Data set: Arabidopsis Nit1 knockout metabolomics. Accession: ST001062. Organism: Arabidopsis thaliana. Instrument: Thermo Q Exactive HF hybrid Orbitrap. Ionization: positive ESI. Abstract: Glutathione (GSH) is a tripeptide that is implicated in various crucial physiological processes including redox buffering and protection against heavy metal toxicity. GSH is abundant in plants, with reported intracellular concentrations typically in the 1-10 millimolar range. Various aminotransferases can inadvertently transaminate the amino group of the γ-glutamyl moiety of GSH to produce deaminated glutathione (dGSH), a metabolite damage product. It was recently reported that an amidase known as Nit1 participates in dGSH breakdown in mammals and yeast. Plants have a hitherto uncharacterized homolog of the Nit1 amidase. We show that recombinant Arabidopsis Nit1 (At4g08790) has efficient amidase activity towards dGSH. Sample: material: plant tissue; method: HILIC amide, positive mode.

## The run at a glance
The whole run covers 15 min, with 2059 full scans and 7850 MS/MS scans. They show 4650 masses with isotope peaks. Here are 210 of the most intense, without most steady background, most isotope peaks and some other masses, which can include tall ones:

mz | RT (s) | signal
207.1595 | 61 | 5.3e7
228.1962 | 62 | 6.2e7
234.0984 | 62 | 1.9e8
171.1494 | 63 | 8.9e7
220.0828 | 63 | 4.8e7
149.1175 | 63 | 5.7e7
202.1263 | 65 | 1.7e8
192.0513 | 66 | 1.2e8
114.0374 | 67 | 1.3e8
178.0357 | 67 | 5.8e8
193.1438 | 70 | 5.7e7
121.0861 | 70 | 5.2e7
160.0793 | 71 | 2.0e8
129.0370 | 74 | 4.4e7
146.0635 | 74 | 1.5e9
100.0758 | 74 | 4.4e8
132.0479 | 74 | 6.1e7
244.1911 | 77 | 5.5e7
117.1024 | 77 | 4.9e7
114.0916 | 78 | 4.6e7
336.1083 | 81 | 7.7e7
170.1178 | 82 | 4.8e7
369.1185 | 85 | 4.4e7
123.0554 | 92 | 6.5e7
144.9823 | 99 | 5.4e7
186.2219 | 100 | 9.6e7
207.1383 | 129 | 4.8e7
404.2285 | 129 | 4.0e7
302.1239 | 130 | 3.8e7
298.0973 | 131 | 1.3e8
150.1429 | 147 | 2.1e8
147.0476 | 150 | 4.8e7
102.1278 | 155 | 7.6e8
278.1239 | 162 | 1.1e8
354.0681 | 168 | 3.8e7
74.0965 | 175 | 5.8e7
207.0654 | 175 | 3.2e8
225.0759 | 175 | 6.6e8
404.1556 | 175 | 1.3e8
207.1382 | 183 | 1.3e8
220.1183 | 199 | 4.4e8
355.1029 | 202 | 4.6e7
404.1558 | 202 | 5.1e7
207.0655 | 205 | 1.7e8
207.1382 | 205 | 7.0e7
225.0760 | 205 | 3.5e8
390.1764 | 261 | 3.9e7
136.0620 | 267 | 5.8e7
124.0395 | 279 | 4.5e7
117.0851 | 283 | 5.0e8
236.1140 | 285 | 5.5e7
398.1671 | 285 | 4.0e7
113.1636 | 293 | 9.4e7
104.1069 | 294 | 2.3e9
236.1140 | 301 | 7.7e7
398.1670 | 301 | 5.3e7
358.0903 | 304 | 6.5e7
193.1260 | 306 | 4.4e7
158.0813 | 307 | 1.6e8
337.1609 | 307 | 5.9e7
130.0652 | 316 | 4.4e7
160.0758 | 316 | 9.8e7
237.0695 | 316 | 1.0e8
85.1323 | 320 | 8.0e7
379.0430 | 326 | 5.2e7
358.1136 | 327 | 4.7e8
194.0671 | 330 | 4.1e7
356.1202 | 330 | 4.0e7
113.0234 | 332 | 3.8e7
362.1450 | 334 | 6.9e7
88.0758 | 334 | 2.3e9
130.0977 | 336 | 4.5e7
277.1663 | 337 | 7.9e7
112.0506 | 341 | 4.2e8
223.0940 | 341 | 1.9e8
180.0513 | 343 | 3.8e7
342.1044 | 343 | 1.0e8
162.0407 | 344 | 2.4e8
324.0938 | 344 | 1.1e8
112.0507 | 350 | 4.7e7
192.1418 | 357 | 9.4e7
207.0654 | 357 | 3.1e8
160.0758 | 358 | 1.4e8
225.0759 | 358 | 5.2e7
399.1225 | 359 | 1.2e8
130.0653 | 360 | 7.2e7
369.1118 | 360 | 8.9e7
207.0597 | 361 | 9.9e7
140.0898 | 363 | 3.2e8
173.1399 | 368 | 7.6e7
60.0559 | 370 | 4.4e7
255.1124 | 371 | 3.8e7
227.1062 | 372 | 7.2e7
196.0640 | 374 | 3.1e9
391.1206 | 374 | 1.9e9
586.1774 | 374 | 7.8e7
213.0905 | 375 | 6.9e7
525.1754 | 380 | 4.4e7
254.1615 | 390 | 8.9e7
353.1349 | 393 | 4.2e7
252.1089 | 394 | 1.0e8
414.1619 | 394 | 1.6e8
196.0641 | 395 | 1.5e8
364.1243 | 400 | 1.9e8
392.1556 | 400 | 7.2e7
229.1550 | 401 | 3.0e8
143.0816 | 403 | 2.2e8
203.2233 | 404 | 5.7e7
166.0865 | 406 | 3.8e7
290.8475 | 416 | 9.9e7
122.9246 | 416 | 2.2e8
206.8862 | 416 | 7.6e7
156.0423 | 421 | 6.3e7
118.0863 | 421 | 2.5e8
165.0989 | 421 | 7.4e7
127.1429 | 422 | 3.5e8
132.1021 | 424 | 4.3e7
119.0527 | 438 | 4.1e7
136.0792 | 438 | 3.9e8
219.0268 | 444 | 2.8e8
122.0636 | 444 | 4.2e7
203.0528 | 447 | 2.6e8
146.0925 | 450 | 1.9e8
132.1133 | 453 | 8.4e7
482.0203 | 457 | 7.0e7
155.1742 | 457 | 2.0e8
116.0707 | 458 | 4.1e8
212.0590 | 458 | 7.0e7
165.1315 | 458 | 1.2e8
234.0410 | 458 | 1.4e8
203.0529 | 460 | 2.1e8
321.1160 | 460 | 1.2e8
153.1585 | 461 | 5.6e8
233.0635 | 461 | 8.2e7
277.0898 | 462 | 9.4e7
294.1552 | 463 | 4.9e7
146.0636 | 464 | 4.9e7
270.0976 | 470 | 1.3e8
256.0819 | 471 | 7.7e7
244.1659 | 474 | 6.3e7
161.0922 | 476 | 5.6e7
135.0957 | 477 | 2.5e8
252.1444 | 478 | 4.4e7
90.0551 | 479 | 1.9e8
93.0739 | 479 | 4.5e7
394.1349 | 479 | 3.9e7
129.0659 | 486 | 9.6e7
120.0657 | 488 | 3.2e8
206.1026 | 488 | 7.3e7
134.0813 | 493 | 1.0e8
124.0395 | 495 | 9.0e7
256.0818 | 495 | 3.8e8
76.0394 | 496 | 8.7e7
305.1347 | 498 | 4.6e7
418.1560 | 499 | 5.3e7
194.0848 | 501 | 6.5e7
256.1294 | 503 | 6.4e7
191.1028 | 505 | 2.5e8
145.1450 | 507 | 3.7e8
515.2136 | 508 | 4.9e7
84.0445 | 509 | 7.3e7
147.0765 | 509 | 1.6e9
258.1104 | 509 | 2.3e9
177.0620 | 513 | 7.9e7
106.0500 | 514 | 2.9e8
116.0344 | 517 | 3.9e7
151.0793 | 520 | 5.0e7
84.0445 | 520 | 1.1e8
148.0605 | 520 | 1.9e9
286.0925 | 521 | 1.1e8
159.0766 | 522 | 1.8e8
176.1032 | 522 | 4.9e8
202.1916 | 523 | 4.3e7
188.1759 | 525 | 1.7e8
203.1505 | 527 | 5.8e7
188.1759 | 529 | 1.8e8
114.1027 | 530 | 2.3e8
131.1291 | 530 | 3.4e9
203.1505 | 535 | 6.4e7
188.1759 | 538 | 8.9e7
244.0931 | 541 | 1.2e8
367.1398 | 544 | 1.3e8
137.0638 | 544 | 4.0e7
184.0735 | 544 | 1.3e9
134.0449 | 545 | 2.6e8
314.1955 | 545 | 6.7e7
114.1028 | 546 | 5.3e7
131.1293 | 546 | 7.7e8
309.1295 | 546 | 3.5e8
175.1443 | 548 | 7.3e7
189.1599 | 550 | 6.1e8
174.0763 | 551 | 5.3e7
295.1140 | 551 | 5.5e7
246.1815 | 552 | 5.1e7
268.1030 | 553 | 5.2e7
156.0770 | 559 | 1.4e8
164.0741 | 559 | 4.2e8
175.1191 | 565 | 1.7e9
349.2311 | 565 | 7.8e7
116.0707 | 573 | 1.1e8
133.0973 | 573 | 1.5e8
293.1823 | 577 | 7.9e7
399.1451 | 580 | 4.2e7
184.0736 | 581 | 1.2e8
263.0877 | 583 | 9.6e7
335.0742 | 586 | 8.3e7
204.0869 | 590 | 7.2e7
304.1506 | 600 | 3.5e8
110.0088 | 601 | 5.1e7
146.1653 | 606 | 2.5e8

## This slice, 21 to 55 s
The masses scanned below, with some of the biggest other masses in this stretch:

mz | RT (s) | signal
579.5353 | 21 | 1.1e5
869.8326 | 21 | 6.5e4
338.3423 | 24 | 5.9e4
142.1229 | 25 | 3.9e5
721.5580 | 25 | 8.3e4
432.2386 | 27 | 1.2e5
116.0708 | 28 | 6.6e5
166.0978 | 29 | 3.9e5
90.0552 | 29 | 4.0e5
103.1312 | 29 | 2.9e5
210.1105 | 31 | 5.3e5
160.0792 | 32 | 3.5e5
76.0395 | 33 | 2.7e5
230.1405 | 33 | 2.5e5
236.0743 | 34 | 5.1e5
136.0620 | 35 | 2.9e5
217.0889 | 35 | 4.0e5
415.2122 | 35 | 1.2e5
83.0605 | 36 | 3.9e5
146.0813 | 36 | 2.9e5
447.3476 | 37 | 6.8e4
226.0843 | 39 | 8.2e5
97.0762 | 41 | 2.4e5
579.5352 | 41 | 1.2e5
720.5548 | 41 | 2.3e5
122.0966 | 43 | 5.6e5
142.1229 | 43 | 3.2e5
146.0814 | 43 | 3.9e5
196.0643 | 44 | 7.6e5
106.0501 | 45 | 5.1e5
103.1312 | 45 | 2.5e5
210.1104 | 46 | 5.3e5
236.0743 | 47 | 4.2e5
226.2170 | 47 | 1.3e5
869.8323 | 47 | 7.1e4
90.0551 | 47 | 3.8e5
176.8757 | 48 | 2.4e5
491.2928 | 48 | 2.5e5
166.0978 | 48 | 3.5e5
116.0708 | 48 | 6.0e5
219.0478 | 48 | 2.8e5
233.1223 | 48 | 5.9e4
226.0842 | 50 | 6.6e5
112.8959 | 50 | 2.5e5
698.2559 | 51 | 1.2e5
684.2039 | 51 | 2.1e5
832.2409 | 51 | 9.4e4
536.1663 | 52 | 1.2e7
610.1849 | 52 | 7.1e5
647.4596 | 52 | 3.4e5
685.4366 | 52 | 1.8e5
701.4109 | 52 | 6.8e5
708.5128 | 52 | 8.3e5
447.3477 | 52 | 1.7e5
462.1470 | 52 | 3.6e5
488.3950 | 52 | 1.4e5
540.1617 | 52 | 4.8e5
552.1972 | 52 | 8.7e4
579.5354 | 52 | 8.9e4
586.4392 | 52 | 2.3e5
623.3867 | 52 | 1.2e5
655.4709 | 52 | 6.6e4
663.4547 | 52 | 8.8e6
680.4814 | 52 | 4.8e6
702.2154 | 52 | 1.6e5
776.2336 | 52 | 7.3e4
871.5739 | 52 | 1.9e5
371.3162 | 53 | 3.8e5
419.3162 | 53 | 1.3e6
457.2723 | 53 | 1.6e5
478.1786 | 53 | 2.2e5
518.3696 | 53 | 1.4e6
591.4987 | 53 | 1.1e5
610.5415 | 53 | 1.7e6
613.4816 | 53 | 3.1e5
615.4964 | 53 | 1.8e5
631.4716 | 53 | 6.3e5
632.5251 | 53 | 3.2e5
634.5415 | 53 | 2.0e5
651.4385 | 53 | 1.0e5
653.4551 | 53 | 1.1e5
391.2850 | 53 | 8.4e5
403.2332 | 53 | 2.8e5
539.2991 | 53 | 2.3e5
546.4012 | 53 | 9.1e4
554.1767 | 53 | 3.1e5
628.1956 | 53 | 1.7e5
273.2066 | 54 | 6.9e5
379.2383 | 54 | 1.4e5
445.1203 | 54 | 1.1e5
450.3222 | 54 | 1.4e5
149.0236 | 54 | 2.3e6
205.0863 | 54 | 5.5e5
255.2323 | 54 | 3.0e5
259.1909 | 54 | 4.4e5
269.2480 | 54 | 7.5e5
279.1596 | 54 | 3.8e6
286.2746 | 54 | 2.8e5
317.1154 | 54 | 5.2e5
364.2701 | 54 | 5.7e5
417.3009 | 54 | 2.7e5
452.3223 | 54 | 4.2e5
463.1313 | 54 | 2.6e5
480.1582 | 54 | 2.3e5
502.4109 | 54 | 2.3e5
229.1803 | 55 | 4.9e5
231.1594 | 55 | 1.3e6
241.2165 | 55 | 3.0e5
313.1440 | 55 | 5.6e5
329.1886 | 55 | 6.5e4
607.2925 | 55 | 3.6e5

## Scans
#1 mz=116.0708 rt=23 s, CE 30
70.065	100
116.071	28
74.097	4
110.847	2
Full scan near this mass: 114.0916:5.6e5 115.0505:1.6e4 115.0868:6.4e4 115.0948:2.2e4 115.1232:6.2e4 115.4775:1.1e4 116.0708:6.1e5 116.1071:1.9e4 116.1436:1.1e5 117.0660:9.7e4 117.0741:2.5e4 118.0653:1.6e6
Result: Likely formula C5H9NO2 ([M+H]+, ion C5H10NO2+). (p = 0.83). Class: Carboxylic acids and derivatives.
Fragment ions: 116.071 C5H10NO2+ precursor; 70.065 C4H8N+ (loss of CH2O2)
Chance of each structure for C5H9NO2 [M+H]+: Proline, O=C(O)C1CCCN1 (41%); other (59%)

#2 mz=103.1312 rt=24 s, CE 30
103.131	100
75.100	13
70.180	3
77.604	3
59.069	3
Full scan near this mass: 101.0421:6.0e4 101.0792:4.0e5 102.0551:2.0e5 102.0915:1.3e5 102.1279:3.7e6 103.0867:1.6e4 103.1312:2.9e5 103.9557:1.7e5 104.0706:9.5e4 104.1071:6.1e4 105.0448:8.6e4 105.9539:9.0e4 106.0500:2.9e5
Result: Best ion formula, uncertain: C6H16N+. What was isolated is the M+1 isotope of that ion.

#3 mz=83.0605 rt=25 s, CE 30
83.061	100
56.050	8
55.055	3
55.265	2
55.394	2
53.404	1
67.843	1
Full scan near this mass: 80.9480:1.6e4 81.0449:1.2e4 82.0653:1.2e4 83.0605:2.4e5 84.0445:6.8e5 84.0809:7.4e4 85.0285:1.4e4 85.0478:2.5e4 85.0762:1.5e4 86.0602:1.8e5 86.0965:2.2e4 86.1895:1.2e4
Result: Likely formula C4H6N2 ([M+H]+, ion C4H7N2+).

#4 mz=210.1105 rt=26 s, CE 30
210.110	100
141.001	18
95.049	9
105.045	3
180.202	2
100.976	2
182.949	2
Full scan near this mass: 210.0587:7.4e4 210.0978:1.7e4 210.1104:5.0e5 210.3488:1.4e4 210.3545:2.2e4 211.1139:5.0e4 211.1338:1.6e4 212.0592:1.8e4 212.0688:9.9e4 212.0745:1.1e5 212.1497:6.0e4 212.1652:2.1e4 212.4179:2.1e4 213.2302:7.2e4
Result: Best ion formula, uncertain: C9H17NNaO3+. Another ion of the same compound would help confirm this.

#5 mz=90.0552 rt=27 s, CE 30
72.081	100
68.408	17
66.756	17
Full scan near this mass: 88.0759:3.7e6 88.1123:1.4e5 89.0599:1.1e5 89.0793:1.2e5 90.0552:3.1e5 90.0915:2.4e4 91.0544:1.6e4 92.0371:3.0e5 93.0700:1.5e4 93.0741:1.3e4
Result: Best ion formula, uncertain: C3H8NO2+. A better scan would help confirm this. Some main peaks are unassigned, so the spectrum may be mixed.

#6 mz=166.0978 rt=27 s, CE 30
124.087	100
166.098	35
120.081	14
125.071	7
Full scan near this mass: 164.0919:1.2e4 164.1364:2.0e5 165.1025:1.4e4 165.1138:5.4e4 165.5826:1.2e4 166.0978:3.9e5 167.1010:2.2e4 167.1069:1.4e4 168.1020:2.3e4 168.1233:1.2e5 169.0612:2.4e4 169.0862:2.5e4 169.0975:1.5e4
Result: Likely formula C8H11N3O ([M+H]+, ion C8H12N3O+). (p = 0.86).
Fragment ions: 166.098 C8H12N3O+ precursor; 125.071 C6H9N2O+ (loss of C2H3N); 124.087 C6H10N3+ (loss of C2H2O)

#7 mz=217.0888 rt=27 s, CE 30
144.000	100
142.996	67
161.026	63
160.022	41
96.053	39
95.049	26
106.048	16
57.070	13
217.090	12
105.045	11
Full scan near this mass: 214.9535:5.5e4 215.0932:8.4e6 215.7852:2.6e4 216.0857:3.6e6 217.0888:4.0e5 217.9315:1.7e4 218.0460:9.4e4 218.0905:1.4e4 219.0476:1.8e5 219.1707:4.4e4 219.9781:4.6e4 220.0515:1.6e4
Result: Probably not a sample metabolite as such: magnesium adduct ion, MgC4H16N3O4Na+. (p = 0.55)

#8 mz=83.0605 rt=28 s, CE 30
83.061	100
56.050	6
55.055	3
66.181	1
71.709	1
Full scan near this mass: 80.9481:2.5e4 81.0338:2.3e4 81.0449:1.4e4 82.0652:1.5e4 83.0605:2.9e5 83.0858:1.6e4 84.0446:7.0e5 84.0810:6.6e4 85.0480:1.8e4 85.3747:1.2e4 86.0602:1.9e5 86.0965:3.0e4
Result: Likely formula C4H6N2 ([M+H]+, ion C4H7N2+). (p = 0.93).
Fragment ions: 83.061 C4H7N2+ precursor; 56.050 C3H6N+ (loss of HCN)
Chance of each structure for C4H6N2 [M+H]+: Fomepizole, Cc1cn[nH]c1 (19%); 4-methylimidazole, Cc1cnc[nH]1 (5%); N-methylpyrazole, Cn1cccn1 (4%); 5-methyl-1H-pyrazole, Cc1ccn[nH]1 (3%); 1-Methylimidazole, Cn1ccnc1 (3%); other (66%)

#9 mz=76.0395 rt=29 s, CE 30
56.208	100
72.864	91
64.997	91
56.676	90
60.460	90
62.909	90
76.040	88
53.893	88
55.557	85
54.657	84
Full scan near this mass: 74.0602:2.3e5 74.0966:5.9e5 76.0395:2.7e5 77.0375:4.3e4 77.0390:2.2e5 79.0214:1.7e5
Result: Best ion formula, uncertain: C2H6NO2+. A better scan would help confirm this. Some main peaks are unassigned, so the spectrum may be mixed.

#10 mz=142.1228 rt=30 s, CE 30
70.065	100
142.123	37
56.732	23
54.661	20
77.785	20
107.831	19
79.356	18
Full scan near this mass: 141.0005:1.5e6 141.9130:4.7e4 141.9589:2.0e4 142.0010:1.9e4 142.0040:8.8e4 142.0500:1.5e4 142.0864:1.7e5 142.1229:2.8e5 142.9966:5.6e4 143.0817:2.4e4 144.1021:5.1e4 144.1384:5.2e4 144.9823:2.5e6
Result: The ion is C8H16NO+. A better scan would help confirm this. (p = 0.97) The spectrum may be mixed.
Fragment ions: 142.123 C8H16NO+ precursor; 70.065 C4H8N+ (loss of C4H8O)

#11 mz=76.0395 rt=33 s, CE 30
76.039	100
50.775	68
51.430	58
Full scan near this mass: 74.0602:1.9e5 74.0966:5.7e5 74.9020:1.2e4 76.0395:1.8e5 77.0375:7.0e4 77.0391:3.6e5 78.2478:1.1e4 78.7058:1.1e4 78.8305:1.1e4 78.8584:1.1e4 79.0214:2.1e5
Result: Best ion formula, uncertain: C2H6NO2+. A better scan would help confirm this. Some main peaks are unassigned, so the spectrum may be mixed.

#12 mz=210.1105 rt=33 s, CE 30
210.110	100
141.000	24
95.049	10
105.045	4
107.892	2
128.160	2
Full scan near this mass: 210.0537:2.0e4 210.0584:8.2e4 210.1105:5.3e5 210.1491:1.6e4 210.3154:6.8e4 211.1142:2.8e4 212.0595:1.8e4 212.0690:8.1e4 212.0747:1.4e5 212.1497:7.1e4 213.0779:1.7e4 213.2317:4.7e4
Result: Best ion formula, uncertain: C9H17NNaO3+. Another ion of the same compound would help confirm this.

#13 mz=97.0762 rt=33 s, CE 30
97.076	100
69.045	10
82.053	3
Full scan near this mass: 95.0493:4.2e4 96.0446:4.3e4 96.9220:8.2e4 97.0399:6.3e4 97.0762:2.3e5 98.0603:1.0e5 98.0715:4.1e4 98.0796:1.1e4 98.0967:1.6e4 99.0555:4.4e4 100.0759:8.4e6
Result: Likely formula C5H8N2 ([M+H]+, ion C5H9N2+). (p = 0.85).
Fragment ions: 97.076 C5H9N2+ precursor; 69.045 C3H5N2+ (loss of C2H4)
Chance of each structure for C5H8N2 [M+H]+: 1-ethylimidazole, CCn1ccnc1 (14%); 5-ethyl-1H-imidazole, CCc1cnc[nH]1 (6%); 2-ethyl-1H-imidazole, CCc1ncc[nH]1 (5%); other (75%)

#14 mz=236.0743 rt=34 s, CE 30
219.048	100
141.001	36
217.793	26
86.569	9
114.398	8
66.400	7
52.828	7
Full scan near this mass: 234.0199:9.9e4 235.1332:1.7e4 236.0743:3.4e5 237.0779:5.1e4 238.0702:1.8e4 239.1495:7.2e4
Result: The ion is C12H14NO2S+. (p = 0.99).
Fragment ions: 219.048 C12H11O2S+ (loss of NH3); 141.001 C6H5O2S+ (loss of C6H9N)

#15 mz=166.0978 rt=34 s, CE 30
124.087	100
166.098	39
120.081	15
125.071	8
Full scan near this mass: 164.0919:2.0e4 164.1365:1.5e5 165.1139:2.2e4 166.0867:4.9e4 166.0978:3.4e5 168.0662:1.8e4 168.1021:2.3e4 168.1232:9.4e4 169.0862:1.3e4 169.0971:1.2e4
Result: Likely formula C8H11N3O ([M+H]+, ion C8H12N3O+). (p = 0.86).
Fragment ions: 166.098 C8H12N3O+ precursor; 125.071 C6H9N2O+ (loss of C2H3N); 124.087 C6H10N3+ (loss of C2H2O)

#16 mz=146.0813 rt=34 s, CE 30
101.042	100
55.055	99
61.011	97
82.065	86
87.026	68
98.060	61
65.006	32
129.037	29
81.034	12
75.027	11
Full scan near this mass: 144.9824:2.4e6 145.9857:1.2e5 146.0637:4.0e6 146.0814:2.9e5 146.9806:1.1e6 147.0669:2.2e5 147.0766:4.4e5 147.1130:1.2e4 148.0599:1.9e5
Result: The ion is C6H12NO3+. The spectrum may be mixed.

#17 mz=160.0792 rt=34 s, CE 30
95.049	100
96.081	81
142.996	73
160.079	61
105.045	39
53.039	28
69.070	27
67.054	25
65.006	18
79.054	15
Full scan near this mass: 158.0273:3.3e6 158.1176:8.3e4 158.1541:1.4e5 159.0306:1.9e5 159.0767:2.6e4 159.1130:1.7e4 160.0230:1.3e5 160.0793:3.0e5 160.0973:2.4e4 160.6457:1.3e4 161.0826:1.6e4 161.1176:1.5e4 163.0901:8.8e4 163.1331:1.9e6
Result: [M+H]+ of C7H13NOS; a weak lead is 6-methylsulfinylhexanenitrile, C[S+]([O-])CCCCCC#N or something close to it. (p = 0.51).
Fragment ions: 160.079 C7H14NOS+ precursor; 96.081 C6H10N+ (loss of CH4OS); 95.049 C6H7O+; 79.054 C6H7+; 69.070 C5H9+ (loss of C2H5NOS); 67.054 C5H7+ (loss of C2H7NOS); 65.006 CH5OS+ (loss of C6H9N); 53.039 C4H5+
Chance of each structure for C7H13NOS [M+H]+: 6-methylsulfinylhexanenitrile, C[S+]([O-])CCCCCC#N (37%); 6-(methylthio)hexanenitrile oxide, CSCCCCCC#[N+][O-] (7%); other (56%)

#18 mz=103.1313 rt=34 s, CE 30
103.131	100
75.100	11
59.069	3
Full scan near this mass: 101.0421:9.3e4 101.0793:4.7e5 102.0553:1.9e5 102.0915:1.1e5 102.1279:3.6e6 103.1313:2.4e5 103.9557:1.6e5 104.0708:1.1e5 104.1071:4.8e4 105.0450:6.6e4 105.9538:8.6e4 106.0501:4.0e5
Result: Best ion formula, uncertain: C6H16N+. What was isolated is the M+1 isotope of that ion.

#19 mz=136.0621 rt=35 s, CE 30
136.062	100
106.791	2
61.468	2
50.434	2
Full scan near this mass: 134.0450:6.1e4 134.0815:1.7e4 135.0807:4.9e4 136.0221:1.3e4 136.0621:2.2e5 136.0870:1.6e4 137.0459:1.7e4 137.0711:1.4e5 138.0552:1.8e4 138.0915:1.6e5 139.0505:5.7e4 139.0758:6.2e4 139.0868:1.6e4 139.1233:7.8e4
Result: Best ion formula, uncertain: C5H6N5+. A better scan would help confirm this.

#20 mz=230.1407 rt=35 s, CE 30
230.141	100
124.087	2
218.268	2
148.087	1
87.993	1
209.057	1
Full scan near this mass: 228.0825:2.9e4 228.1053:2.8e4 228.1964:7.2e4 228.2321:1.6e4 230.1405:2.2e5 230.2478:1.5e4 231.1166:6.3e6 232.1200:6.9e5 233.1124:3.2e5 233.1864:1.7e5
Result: Best ion formula, uncertain: C12H16N5+. A better scan would help confirm this.

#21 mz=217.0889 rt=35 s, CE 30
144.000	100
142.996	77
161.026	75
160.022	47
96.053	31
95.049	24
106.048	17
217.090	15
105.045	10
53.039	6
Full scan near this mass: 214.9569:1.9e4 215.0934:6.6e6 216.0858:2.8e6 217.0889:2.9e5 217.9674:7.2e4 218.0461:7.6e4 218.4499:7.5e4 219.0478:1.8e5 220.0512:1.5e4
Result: Probably not a sample metabolite as such: magnesium adduct ion, MgC4H16N3O4Na+. (p = 0.55)

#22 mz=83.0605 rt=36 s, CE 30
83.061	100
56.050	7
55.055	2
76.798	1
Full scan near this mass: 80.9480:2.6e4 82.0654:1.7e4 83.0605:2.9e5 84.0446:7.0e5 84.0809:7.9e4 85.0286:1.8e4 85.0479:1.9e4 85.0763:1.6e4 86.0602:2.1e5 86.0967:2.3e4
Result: Likely formula C4H6N2 ([M+H]+, ion C4H7N2+). A better scan would help confirm this. (p = 0.86).
Fragment ions: 83.061 C4H7N2+ precursor; 56.050 C3H6N+ (loss of HCN)
Chance of each structure for C4H6N2 [M+H]+: Fomepizole, Cc1cn[nH]c1 (31%); 4-methylimidazole, Cc1cnc[nH]1 (5%); N-methylpyrazole, Cn1cccn1 (3%); 5-methyl-1H-pyrazole, Cc1ccn[nH]1 (3%); 1-Methylimidazole, Cn1ccnc1 (3%); other (55%)

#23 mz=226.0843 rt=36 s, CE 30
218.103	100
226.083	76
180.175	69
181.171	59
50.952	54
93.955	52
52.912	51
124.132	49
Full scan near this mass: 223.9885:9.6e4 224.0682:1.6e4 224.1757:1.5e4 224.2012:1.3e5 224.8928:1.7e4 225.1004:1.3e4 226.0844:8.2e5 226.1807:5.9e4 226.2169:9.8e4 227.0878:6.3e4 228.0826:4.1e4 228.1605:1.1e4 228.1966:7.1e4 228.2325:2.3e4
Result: The ion is C9H17KNO3+. Another ion of the same compound would help confirm this.

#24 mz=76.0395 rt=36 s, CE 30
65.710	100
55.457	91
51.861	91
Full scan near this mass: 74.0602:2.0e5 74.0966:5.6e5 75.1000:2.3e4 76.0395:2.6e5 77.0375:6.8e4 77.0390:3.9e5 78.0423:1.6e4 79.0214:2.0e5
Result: Best ion formula, uncertain: C2H6NO2+. A better scan would help confirm this. Some main peaks are unassigned, so the spectrum may be mixed.

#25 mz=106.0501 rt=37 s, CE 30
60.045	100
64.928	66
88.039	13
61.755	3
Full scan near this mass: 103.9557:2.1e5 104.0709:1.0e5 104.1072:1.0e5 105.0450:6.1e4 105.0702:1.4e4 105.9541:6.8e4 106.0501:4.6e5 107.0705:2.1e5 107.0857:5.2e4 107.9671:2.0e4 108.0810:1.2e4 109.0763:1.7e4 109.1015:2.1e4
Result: Likely formula C3H7NO3 ([M+H]+, ion C3H8NO3+). (p = 0.98). Class: Carboxylic acids and derivatives.
Fragment ions: 88.039 C3H6NO2+ (loss of H2O); 60.045 C2H6NO+ (loss of CH2O2)
Chance of each structure for C3H7NO3 [M+H]+: SERINE, NC(CO)C(=O)O (41%); other (59%)

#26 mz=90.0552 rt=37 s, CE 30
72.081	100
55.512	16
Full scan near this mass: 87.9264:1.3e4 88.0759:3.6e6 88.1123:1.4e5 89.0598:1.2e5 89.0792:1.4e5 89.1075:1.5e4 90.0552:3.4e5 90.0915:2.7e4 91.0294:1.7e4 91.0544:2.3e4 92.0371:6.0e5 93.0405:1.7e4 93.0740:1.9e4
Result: The ion is C3H8NO2+. A better scan would help confirm this. Some main peaks are unassigned, so the spectrum may be mixed.

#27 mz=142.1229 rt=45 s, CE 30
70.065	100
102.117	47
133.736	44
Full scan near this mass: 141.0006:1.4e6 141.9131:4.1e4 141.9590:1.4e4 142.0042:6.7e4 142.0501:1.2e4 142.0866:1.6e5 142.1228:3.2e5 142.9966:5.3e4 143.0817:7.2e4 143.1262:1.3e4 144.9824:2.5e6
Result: The ion is C8H16NO+. A better scan would help confirm this. (p = 0.97).
Fragment ions: 70.065 C4H8N+ (loss of C4H8O)

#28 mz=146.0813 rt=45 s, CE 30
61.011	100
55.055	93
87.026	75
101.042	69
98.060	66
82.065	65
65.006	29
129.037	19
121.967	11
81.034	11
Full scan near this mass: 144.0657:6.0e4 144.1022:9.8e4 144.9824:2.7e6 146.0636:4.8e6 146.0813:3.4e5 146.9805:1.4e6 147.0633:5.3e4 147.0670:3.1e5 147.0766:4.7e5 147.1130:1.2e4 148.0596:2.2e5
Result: The ion is C6H12NO3+. The spectrum may be mixed.

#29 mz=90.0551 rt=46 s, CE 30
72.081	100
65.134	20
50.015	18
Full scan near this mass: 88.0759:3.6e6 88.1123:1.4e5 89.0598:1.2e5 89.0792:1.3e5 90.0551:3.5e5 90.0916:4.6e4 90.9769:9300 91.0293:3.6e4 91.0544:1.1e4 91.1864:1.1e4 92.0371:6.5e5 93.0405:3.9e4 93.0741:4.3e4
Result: The ion is C3H8NO2+. A better scan would help confirm this. Some main peaks are unassigned, so the spectrum may be mixed.

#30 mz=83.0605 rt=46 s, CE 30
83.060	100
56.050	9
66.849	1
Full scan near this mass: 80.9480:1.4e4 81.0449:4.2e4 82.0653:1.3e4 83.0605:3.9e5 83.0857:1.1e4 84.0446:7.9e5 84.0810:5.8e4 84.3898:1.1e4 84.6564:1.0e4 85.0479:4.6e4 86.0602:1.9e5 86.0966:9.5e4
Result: Likely formula C4H6N2 ([M+H]+, ion C4H7N2+). A better scan would help confirm this. (p = 0.80).
Fragment ions: 83.060 C4H7N2+ precursor; 56.050 C3H6N+ (loss of HCN)
Chance of each structure for C4H6N2 [M+H]+: Fomepizole, Cc1cn[nH]c1 (24%); 4-methylimidazole, Cc1cnc[nH]1 (3%); N-methylpyrazole, Cn1cccn1 (3%); other (70%)

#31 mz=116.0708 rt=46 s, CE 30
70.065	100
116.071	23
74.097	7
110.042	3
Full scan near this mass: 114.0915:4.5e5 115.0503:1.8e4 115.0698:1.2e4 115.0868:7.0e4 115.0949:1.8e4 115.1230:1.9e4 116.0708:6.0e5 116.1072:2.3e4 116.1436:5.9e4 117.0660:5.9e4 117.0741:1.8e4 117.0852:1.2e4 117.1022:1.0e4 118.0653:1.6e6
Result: Likely formula C5H9NO2 ([M+H]+, ion C5H10NO2+). (p = 0.78). Class: Carboxylic acids and derivatives.
Fragment ions: 116.071 C5H10NO2+ precursor; 70.065 C4H8N+ (loss of CH2O2)
Chance of each structure for C5H9NO2 [M+H]+: Proline, O=C(O)C1CCCN1 (36%); other (64%)

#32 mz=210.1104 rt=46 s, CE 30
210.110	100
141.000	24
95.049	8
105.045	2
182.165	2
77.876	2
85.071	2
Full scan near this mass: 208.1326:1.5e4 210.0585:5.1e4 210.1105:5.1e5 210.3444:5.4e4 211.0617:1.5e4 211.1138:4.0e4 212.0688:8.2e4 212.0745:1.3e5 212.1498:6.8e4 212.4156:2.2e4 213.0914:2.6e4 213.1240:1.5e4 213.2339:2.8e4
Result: The ion is C9H17NNaO3+. Another ion of the same compound would help confirm this.

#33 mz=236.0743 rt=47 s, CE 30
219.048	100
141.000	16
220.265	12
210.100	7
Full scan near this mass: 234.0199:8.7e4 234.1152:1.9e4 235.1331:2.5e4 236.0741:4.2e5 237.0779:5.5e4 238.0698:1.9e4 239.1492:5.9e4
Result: [M+NH4]+ of C12H10O2S; a weak lead is Diphenylsulfone, O=S(=O)(c1ccccc1)c1ccccc1 or something close to it. (p = 0.66).
Fragment ions: 219.048 C12H11O2S+ (loss of NH3); 141.000 C6H5O2S+ (loss of C6H9N)
Chance of each structure for C12H10O2S [M+NH4]+: Diphenylsulfone, O=S(=O)(c1ccccc1)c1ccccc1 (34%); other (66%)

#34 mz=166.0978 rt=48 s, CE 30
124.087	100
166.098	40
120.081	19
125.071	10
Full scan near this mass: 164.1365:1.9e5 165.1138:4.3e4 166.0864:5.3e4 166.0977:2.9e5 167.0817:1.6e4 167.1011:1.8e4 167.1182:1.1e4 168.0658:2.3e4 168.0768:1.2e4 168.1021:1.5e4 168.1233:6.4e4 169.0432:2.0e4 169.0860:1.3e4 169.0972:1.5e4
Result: Likely formula C8H11N3O ([M+H]+, ion C8H12N3O+). (p = 0.86).
Fragment ions: 166.098 C8H12N3O+ precursor; 125.071 C6H9N2O+ (loss of C2H3N); 124.087 C6H10N3+ (loss of C2H2O)

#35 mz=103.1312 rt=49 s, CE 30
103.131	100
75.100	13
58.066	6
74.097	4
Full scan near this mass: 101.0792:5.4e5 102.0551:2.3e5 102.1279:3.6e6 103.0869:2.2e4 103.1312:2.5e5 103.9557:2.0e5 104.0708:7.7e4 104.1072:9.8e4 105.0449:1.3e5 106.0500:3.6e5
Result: The ion is C6H16N+. What was isolated is the M+1 isotope of that ion.

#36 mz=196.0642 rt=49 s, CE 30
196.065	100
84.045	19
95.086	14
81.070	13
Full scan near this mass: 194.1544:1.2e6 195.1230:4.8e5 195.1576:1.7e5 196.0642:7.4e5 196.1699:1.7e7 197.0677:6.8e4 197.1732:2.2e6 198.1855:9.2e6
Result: Likely formula C6H13NO4S ([M+H]+, ion C6H14NO4S+). A better scan would help confirm this. (p = 0.79) The spectrum may be mixed.
Fragment ions: 196.065 C6H14NO4S+ precursor; 84.045 C4H6NO+; 81.070 C6H9+
Chance of each structure for C6H13NO4S [M+H]+: MES, O=S(=O)(O)CCN1CCOCC1 (10%); other (90%)

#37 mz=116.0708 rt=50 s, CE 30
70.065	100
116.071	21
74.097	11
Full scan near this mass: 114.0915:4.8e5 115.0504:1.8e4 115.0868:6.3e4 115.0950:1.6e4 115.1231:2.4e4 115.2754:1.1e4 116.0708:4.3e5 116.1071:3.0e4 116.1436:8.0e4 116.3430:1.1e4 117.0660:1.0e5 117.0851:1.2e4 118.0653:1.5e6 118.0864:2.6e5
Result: Likely Proline, O=C(O)C1CCCN1 or a close isomer (C5H9NO2, [M+H]+). (p = 0.79).
Fragment ions: 116.071 C5H10NO2+ precursor; 70.065 C4H8N+ (loss of CH2O2)
Chance of each structure for C5H9NO2 [M+H]+: Proline, O=C(O)C1CCCN1 (44%); 2-(prop-1-enylamino)acetic acid, CC=CNCC(=O)O (3%); other (53%)

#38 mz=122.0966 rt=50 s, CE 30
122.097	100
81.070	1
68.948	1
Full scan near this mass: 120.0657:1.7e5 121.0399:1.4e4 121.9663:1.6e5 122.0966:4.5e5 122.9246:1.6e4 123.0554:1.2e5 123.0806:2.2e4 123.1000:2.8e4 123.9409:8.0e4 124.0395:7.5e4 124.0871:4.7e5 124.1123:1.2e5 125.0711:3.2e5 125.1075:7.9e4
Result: The ion is C8H12N+. A better scan would help confirm this. (p = 0.98).
Fragment ions: 122.097 C8H12N+ precursor; 81.070 C6H9+ (loss of C2H3N)

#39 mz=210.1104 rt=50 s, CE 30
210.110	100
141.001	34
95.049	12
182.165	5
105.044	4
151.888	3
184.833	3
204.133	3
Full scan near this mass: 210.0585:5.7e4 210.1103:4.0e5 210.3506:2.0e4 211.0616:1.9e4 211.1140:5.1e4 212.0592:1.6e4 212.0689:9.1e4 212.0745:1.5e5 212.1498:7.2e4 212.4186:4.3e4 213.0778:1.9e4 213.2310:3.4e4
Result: The ion is C9H17NNaO3+. Another ion of the same compound would help confirm this.

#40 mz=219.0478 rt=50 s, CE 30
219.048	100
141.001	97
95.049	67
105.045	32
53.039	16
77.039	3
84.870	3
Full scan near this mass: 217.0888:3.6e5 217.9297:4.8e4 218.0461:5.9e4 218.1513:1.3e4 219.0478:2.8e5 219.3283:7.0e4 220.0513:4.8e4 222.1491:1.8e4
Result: [M+H]+ of C12H10O2S, probably Diphenylsulfone, O=S(=O)(c1ccccc1)c1ccccc1. (p = 0.90).
Fragment ions: 219.048 C12H11O2S+ precursor; 141.001 C6H5O2S+ (loss of C6H6); 95.049 C6H7O+; 53.039 C4H5+
Chance of each structure for C12H10O2S [M+H]+: Diphenylsulfone, O=S(=O)(c1ccccc1)c1ccccc1 (90%); other (10%)

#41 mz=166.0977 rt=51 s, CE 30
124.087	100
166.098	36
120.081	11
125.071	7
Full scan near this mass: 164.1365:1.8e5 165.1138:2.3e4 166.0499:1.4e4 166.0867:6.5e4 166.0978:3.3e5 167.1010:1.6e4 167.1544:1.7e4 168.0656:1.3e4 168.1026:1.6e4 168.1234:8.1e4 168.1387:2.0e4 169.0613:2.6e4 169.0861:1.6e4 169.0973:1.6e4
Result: Likely formula C8H11N3O ([M+H]+, ion C8H12N3O+). (p = 0.86).
Fragment ions: 166.098 C8H12N3O+ precursor; 125.071 C6H9N2O+ (loss of C2H3N); 124.087 C6H10N3+ (loss of C2H2O)

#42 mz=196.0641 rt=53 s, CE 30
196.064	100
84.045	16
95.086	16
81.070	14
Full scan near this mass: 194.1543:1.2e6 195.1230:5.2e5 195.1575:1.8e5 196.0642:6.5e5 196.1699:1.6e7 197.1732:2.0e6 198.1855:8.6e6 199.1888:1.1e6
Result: Likely formula C6H13NO4S ([M+H]+, ion C6H14NO4S+). A better scan would help confirm this. (p = 0.79) The spectrum may be mixed.
Fragment ions: 196.064 C6H14NO4S+ precursor; 84.045 C4H6NO+; 81.070 C6H9+
Chance of each structure for C6H13NO4S [M+H]+: MES, O=S(=O)(O)CCN1CCOCC1 (10%); other (90%)

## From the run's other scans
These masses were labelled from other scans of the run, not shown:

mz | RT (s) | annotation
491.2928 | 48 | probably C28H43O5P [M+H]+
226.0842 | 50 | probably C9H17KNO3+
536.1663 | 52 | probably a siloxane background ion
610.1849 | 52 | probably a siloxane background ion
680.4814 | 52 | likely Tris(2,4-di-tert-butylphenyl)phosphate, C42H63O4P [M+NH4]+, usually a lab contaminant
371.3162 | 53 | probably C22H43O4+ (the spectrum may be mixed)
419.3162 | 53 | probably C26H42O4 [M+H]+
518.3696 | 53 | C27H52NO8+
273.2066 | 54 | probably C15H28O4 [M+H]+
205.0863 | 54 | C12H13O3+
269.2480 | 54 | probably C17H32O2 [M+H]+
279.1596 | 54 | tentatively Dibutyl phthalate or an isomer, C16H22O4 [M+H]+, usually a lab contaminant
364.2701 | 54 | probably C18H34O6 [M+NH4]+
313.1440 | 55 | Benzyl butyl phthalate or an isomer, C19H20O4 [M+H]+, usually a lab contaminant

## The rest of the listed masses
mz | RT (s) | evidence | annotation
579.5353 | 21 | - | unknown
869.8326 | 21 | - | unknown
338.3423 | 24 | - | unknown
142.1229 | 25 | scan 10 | probably C8H16NO+ (the spectrum may be mixed)
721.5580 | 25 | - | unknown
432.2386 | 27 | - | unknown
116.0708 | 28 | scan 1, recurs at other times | probably C5H9NO2 [M+H]+ (perhaps background, or a peak's tail)
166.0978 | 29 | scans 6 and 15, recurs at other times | probably C8H11N3O [M+H]+ (perhaps background, or a peak's tail)
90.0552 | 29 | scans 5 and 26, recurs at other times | tentatively C3H8NO2+ (the spectrum may be mixed) (perhaps background, or a peak's tail)
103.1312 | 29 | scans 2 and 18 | perhaps an isotope peak of C6H16N+
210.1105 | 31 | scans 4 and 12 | tentatively C9H17NNaO3+
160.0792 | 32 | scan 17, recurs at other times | tentatively 6-methylsulfinylhexanenitrile or an isomer, C7H13NOS [M+H]+ (perhaps background, or a peak's tail)
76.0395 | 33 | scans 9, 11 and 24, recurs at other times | tentatively C2H6NO2+ (the spectrum may be mixed) (perhaps background, or a peak's tail)
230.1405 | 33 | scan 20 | tentatively C12H16N5+
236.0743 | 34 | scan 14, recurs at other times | C12H14NO2S+ (perhaps background, or a peak's tail)
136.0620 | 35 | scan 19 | tentatively C5H6N5+
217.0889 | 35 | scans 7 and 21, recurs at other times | probably a magnesium adduct ion (perhaps background, or a peak's tail)
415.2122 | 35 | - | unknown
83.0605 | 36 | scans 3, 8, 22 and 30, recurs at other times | probably C4H6N2 [M+H]+ (perhaps background, or a peak's tail)
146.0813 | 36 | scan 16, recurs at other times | probably C6H12NO3+ (the spectrum may be mixed) (perhaps background, or a peak's tail)
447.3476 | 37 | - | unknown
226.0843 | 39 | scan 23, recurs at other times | probably C9H17KNO3+ (perhaps background, or a peak's tail)
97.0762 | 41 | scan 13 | probably C5H8N2 [M+H]+
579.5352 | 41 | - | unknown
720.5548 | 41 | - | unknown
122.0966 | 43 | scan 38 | probably C8H12N+
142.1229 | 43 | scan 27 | probably C8H16NO+
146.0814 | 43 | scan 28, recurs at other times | probably C6H12NO3+ (the spectrum may be mixed) (perhaps background, or a peak's tail)
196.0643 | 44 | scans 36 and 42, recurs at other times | probably C6H13NO4S [M+H]+ (the spectrum may be mixed) (perhaps background, or a peak's tail)
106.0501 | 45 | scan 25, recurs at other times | probably C3H7NO3 [M+H]+ (perhaps background, or a peak's tail)
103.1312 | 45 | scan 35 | perhaps an isotope peak of C6H16N+
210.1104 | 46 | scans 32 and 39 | probably C9H17NNaO3+
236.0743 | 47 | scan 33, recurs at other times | tentatively Diphenylsulfone or an isomer, C12H10O2S [M+NH4]+, usually a lab contaminant (perhaps background, or a peak's tail)
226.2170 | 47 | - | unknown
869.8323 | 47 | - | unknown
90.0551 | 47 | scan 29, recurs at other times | probably C3H8NO2+ (the spectrum may be mixed) (perhaps background, or a peak's tail)
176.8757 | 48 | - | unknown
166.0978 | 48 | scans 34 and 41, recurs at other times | probably C8H11N3O [M+H]+ (perhaps background, or a peak's tail)
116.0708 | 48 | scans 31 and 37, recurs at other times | likely Proline or an isomer, C5H9NO2 [M+H]+ (perhaps background, or a peak's tail)
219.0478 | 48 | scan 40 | likely Diphenylsulfone, C12H10O2S [M+H]+, usually a lab contaminant
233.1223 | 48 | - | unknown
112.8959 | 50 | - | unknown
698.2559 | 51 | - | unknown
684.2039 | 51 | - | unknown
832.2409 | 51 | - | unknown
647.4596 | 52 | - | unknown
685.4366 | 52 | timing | probably [M+Na]+ of the molecule that gives 680.4814 (likely Tris(2,4-di-tert-butylphenyl)phosphate), usually a lab contaminant
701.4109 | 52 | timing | probably [M+K]+ of the molecule that gives 680.4814 (likely Tris(2,4-di-tert-butylphenyl)phosphate), usually a lab contaminant
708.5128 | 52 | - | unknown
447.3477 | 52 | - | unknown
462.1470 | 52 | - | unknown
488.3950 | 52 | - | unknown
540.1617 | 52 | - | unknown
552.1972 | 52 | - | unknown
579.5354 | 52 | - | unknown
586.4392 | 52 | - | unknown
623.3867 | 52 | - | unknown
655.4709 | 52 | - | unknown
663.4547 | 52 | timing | probably [M+H]+ of the molecule that gives 680.4814 (likely Tris(2,4-di-tert-butylphenyl)phosphate), usually a lab contaminant
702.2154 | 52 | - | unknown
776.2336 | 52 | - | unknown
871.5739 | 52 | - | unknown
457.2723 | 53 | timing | probably [M+K]+ of the molecule that gives 419.3162 (C26H42O4)
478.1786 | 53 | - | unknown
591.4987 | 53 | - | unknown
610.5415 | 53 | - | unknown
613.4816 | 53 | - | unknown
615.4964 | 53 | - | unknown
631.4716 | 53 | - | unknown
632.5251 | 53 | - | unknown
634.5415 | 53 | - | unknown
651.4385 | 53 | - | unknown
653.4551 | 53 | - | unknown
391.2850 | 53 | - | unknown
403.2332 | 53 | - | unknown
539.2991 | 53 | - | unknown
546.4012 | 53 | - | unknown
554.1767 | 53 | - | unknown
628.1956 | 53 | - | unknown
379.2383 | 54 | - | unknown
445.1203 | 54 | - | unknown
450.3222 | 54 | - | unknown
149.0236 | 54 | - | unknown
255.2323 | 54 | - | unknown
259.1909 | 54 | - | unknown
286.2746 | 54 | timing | probably [M+NH4]+ of the molecule that gives 269.2480 (C17H32O2)
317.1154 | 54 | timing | probably [M+K]+ of the molecule that gives 279.1596 (tentatively Dibutyl phthalate or an isomer), usually a lab contaminant
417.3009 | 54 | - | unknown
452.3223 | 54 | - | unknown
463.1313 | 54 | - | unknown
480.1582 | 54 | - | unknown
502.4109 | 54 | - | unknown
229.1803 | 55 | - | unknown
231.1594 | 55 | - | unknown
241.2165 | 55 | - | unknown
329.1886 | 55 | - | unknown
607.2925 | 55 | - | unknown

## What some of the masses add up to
- At 52 s, 4 masses probably come from one molecule, likely Tris(2,4-di-tert-butylphenyl)phosphate (C42H63O4P), usually a lab contaminant: 680.4814 [M+NH4]+, 663.4547 [M+H]+, 685.4366 [M+Na]+ and 701.4109 [M+K]+.
- At 53 s, 2 masses probably come from one molecule, C26H42O4: 419.3162 [M+H]+ and 457.2723 [M+K]+.
- At 54 s, 2 masses probably come from one molecule, tentatively Dibutyl phthalate or an isomer (C16H22O4), usually a lab contaminant: 279.1596 [M+H]+ and 317.1154 [M+K]+.
- At 54 s, 2 masses probably come from one molecule, C17H32O2: 269.2480 [M+H]+ and 286.2746 [M+NH4]+.